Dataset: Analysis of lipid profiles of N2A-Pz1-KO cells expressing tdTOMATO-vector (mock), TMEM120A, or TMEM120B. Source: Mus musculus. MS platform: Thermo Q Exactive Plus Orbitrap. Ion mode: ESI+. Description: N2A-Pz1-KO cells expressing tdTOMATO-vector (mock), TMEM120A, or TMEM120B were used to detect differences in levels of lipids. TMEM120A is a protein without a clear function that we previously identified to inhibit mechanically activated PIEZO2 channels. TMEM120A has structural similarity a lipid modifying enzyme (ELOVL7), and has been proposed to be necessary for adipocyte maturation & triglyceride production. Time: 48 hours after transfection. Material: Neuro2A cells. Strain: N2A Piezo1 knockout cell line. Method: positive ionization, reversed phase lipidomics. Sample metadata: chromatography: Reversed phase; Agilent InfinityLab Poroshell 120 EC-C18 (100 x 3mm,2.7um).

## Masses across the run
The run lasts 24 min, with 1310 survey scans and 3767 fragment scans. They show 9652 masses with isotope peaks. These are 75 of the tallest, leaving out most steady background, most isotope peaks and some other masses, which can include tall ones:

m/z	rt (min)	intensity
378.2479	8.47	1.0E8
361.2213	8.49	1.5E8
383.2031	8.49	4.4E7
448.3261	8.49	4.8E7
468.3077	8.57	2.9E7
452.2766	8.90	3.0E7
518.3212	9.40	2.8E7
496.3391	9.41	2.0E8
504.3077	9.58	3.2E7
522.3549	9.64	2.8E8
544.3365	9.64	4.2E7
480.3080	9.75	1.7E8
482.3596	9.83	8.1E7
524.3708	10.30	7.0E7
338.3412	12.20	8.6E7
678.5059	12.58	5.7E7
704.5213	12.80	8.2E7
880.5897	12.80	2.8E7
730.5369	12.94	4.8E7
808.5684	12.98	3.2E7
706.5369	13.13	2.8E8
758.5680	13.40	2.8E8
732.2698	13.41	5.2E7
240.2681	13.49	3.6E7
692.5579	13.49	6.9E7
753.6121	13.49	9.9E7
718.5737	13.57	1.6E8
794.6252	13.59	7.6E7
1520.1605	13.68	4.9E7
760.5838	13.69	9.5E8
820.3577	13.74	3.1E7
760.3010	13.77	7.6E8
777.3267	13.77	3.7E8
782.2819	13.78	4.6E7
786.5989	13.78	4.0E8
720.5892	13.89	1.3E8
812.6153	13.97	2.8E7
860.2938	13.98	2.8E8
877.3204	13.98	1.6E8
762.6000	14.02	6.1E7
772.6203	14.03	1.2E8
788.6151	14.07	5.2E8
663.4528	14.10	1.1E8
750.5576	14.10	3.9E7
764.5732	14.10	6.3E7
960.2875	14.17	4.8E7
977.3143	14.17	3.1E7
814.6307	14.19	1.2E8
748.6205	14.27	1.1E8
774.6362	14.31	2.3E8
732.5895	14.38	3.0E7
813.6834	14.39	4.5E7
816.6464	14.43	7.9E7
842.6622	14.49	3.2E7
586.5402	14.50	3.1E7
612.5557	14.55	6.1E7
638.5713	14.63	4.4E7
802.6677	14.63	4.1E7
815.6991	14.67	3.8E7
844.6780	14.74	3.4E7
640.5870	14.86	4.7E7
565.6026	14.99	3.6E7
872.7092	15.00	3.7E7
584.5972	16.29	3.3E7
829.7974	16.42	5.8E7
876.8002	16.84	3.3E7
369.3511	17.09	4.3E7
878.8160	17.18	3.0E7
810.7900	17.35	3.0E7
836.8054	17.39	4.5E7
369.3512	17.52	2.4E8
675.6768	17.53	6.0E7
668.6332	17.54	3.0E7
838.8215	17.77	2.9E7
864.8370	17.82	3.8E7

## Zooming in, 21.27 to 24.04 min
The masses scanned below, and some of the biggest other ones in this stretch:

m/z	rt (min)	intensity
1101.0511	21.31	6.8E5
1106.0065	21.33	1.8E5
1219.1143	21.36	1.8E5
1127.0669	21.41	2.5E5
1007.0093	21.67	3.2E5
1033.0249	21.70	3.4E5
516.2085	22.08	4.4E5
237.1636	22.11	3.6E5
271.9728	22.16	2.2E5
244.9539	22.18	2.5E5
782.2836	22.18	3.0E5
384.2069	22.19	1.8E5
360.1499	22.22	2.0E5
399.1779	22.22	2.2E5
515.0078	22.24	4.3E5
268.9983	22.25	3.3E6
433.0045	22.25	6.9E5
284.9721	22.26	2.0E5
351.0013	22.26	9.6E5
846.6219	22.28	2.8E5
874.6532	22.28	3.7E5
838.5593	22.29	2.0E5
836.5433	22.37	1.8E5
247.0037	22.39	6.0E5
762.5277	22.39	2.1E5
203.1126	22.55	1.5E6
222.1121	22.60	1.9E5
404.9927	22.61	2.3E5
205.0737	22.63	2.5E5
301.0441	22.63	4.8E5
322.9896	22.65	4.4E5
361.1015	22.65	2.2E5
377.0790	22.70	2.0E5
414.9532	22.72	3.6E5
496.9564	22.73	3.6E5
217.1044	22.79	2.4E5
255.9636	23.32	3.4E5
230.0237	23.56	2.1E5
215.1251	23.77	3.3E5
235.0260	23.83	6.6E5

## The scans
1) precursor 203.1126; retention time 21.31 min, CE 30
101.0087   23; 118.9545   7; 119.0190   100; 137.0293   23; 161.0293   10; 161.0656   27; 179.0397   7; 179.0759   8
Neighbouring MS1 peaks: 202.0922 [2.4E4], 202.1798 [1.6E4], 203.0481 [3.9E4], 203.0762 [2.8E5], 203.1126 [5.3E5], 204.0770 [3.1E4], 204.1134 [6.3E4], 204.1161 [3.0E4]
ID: Likely magnesium adduct ion: MgC8H19O4+. Estimated probability 0.80.

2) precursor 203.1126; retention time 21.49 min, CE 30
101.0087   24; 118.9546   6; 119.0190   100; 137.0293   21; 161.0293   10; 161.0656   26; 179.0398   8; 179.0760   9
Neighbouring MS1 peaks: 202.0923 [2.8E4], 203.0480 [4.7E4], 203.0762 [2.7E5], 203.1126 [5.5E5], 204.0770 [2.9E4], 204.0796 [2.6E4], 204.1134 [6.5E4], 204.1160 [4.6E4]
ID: Likely magnesium adduct ion: MgC8H19O4+. Estimated probability 0.80.

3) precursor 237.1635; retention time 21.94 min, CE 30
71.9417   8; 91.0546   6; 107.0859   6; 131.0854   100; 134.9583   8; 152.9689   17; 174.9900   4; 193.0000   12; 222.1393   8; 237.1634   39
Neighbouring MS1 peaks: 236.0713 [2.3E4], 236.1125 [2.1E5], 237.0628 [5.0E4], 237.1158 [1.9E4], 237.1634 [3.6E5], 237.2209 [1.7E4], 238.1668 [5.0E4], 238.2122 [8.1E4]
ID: Tentative composition C18H21+. Estimated probability 0.70.
Ranked candidates for C18H22O [M+H-H2O]+: 1,1-bis(3,5-dimethylphenyl)ethanol, Cc1cc(C)cc(C(C)(O)c2cc(C)cc(C)c2)c1, p=0.21; 1,1-bis(2,5-dimethylphenyl)ethanol, Cc1ccc(C)c(C(C)(O)c2cc(C)ccc2C)c1, p=0.04; 1,1-bis(2,6-dimethylphenyl)ethanol, Cc1cccc(C)c1C(C)(O)c1c(C)cccc1C, p=0.04; something else, p=0.71
Peak assignments: 91.0546 C7H7+ loss of C11H14; 107.0859 C8H11+ loss of C10H10; 131.0854 C10H11+ loss of C8H10; 237.1634 C18H21+ precursor

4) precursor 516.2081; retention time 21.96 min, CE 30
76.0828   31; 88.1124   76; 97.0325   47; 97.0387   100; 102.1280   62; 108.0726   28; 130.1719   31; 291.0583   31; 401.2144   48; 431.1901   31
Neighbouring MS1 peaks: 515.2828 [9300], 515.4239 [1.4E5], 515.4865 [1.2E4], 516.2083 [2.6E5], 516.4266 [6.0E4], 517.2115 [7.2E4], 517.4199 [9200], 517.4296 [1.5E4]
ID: Formula C24H28F2N7O2P ([M+H]+), rings plus double bonds: 14. No structure assigned.
Peak assignments: 431.1901 C21H27FN5O2P+•

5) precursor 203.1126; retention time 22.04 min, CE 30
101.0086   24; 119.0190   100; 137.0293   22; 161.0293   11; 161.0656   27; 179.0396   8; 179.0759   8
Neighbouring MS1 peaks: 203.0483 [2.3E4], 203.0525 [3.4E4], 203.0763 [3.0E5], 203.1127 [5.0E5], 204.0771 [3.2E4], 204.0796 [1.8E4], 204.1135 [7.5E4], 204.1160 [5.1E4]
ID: Likely magnesium adduct ion: MgC8H19O4+. Estimated probability 0.80.

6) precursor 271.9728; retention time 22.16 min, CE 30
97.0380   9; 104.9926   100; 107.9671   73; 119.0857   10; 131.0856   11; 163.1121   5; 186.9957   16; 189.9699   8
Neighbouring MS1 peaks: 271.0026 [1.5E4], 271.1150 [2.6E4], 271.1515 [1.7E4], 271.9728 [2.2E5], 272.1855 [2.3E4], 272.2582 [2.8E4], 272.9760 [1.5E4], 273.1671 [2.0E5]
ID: Likely salt cluster ion: C4H6NO7Na4+. Estimated probability 0.97.

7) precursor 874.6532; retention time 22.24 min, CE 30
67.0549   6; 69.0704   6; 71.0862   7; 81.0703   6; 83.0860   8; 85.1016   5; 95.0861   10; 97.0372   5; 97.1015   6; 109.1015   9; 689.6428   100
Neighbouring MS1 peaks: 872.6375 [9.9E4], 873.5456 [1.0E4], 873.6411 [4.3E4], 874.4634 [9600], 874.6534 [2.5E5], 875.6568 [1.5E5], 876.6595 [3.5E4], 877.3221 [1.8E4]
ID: phosphatidylserine; PS 42:1; C48H92NO10P; [M+H]+.
Peak assignments: 67.0549 C5H7+; 69.0704 C5H9+; 71.0862 C5H11+; 81.0703 C6H9+; 83.0860 C6H11+; 85.1016 C6H13+; 95.0861 C7H11+; 97.1015 C7H13+; 109.1015 C8H13+

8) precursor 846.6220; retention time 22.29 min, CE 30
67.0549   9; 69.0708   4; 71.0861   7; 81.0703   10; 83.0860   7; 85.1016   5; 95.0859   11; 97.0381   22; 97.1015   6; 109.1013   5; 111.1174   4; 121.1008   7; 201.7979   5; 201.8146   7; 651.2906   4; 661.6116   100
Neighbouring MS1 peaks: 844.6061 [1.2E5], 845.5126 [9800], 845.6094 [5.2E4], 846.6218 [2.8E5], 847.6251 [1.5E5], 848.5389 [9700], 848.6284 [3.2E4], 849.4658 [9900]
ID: Level 3: PS 40:1 | C46H88NO10P | [M+H]+. Only the total of carbons and double bonds is known.
Peak assignments: 67.0549 C5H7+; 69.0708 C5H9+; 71.0861 C5H11+; 81.0703 C6H9+; 83.0860 C6H11+; 85.1016 C6H13+; 95.0859 C7H11+; 97.1015 C7H13+; 109.1013 C8H13+; 111.1174 C8H15+; 121.1008 C9H13+

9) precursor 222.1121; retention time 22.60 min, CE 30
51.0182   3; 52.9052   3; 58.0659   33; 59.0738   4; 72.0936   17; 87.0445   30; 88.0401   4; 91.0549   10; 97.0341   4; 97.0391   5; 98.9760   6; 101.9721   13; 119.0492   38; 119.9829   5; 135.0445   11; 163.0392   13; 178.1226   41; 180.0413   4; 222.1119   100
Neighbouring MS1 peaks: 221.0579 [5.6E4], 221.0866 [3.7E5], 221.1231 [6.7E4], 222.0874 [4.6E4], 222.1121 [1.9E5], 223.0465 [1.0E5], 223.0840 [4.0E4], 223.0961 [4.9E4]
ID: Ion formula C12H16NO3+; adduct and structure open. Estimated probability 0.99.
Ranked candidates for C12H16NO3 [M]+: C[N+](C)(C)C(C(=O)O)C(=O)c1ccccc1 (in silico), p=0.13; something else, p=0.87
Peak assignments: 58.0659 C3H8N+ loss of C9H8O3; 87.0445 C4H7O2+ loss of C8H9NO; 88.0401 C3H6NO2+ loss of C9H10O; 91.0549 C7H7+ loss of C5H9NO3; 119.0492 C8H7O+ loss of C4H9NO2; 135.0445 C8H7O2+ loss of C4H9NO; 163.0392 C9H7O3+ loss of C3H9N; 178.1226 C11H16NO+ loss of CO2; 222.1119 C12H16NO3+ precursor

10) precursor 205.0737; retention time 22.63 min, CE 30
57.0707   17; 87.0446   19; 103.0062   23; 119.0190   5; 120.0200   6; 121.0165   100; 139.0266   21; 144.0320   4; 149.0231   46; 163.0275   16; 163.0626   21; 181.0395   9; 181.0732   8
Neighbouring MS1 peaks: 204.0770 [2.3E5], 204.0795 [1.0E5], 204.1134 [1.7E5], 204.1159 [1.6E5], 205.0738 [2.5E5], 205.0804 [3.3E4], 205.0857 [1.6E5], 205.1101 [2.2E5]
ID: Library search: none. No formula scored well. By mass alone: 87.0446 C4H7O2+. The spectrum may be mixed.

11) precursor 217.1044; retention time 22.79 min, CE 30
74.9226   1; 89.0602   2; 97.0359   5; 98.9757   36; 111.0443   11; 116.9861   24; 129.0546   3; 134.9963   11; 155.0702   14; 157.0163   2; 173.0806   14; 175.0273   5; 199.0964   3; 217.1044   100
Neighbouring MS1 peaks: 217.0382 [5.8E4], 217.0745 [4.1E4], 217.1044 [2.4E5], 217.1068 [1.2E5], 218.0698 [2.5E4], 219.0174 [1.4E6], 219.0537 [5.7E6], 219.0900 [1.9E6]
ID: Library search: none. No formula scored well. The spectrum may be mixed.

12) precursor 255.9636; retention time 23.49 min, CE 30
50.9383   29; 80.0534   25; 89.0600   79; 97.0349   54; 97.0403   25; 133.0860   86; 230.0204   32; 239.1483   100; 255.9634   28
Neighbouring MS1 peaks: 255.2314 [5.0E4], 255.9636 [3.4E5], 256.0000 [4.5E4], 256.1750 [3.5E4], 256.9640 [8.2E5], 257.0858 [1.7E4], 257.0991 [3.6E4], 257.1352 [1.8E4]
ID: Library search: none. No formula scored well.

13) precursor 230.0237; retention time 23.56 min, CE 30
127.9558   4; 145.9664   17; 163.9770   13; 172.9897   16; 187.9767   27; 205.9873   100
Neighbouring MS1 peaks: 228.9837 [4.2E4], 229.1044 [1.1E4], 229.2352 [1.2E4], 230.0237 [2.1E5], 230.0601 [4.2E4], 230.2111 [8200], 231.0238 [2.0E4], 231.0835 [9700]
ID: Likely inorganic or metal-containing ion. Estimated probability 0.80.

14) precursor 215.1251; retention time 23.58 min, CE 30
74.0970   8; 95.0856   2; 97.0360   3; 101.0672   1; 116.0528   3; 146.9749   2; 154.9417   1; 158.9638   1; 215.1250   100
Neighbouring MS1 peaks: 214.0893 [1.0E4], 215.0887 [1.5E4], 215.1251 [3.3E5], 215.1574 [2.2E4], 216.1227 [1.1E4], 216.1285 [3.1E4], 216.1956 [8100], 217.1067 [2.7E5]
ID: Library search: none. No formula scored well.

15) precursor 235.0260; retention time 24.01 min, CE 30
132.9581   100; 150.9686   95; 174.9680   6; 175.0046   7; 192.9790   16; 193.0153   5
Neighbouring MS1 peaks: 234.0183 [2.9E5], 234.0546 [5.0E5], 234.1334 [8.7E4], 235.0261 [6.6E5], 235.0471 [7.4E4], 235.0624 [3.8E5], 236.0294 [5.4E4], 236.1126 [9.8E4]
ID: Likely inorganic or metal-containing ion. Estimated probability 0.80.

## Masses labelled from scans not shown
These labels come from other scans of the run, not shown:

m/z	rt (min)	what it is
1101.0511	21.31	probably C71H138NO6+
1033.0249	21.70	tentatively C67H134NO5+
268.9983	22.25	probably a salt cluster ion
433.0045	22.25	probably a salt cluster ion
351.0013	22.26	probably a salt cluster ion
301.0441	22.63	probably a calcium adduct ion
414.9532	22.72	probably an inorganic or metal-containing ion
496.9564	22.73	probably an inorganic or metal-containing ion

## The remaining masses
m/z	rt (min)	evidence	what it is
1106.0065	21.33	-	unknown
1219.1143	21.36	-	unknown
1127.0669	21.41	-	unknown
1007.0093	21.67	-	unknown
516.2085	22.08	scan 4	probably C24H28F2N7O2P [M+H]+
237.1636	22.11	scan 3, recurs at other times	tentatively C18H21+ (perhaps background, or a peak's tail)
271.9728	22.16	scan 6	probably a salt cluster ion
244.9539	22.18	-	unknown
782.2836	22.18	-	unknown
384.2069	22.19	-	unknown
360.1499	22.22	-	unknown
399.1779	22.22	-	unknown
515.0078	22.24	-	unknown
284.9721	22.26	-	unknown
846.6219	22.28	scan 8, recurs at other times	PS 40:1, C46H88NO10P [M+H]+ (perhaps background, or a peak's tail)
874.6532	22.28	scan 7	PS 42:1, C48H92NO10P [M+H]+
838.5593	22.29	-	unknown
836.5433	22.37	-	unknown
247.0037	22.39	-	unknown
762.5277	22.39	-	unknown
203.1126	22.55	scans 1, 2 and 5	probably a magnesium adduct ion
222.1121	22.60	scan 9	C12H16NO3+
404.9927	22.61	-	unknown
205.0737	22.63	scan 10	unknown
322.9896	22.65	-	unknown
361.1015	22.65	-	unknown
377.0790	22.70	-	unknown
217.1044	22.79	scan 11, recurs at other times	unknown (perhaps background, or a peak's tail)
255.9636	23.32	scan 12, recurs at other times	unknown (perhaps background, or a peak's tail)
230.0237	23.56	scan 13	probably an inorganic or metal-containing ion
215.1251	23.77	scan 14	unknown
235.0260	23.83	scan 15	probably an inorganic or metal-containing ion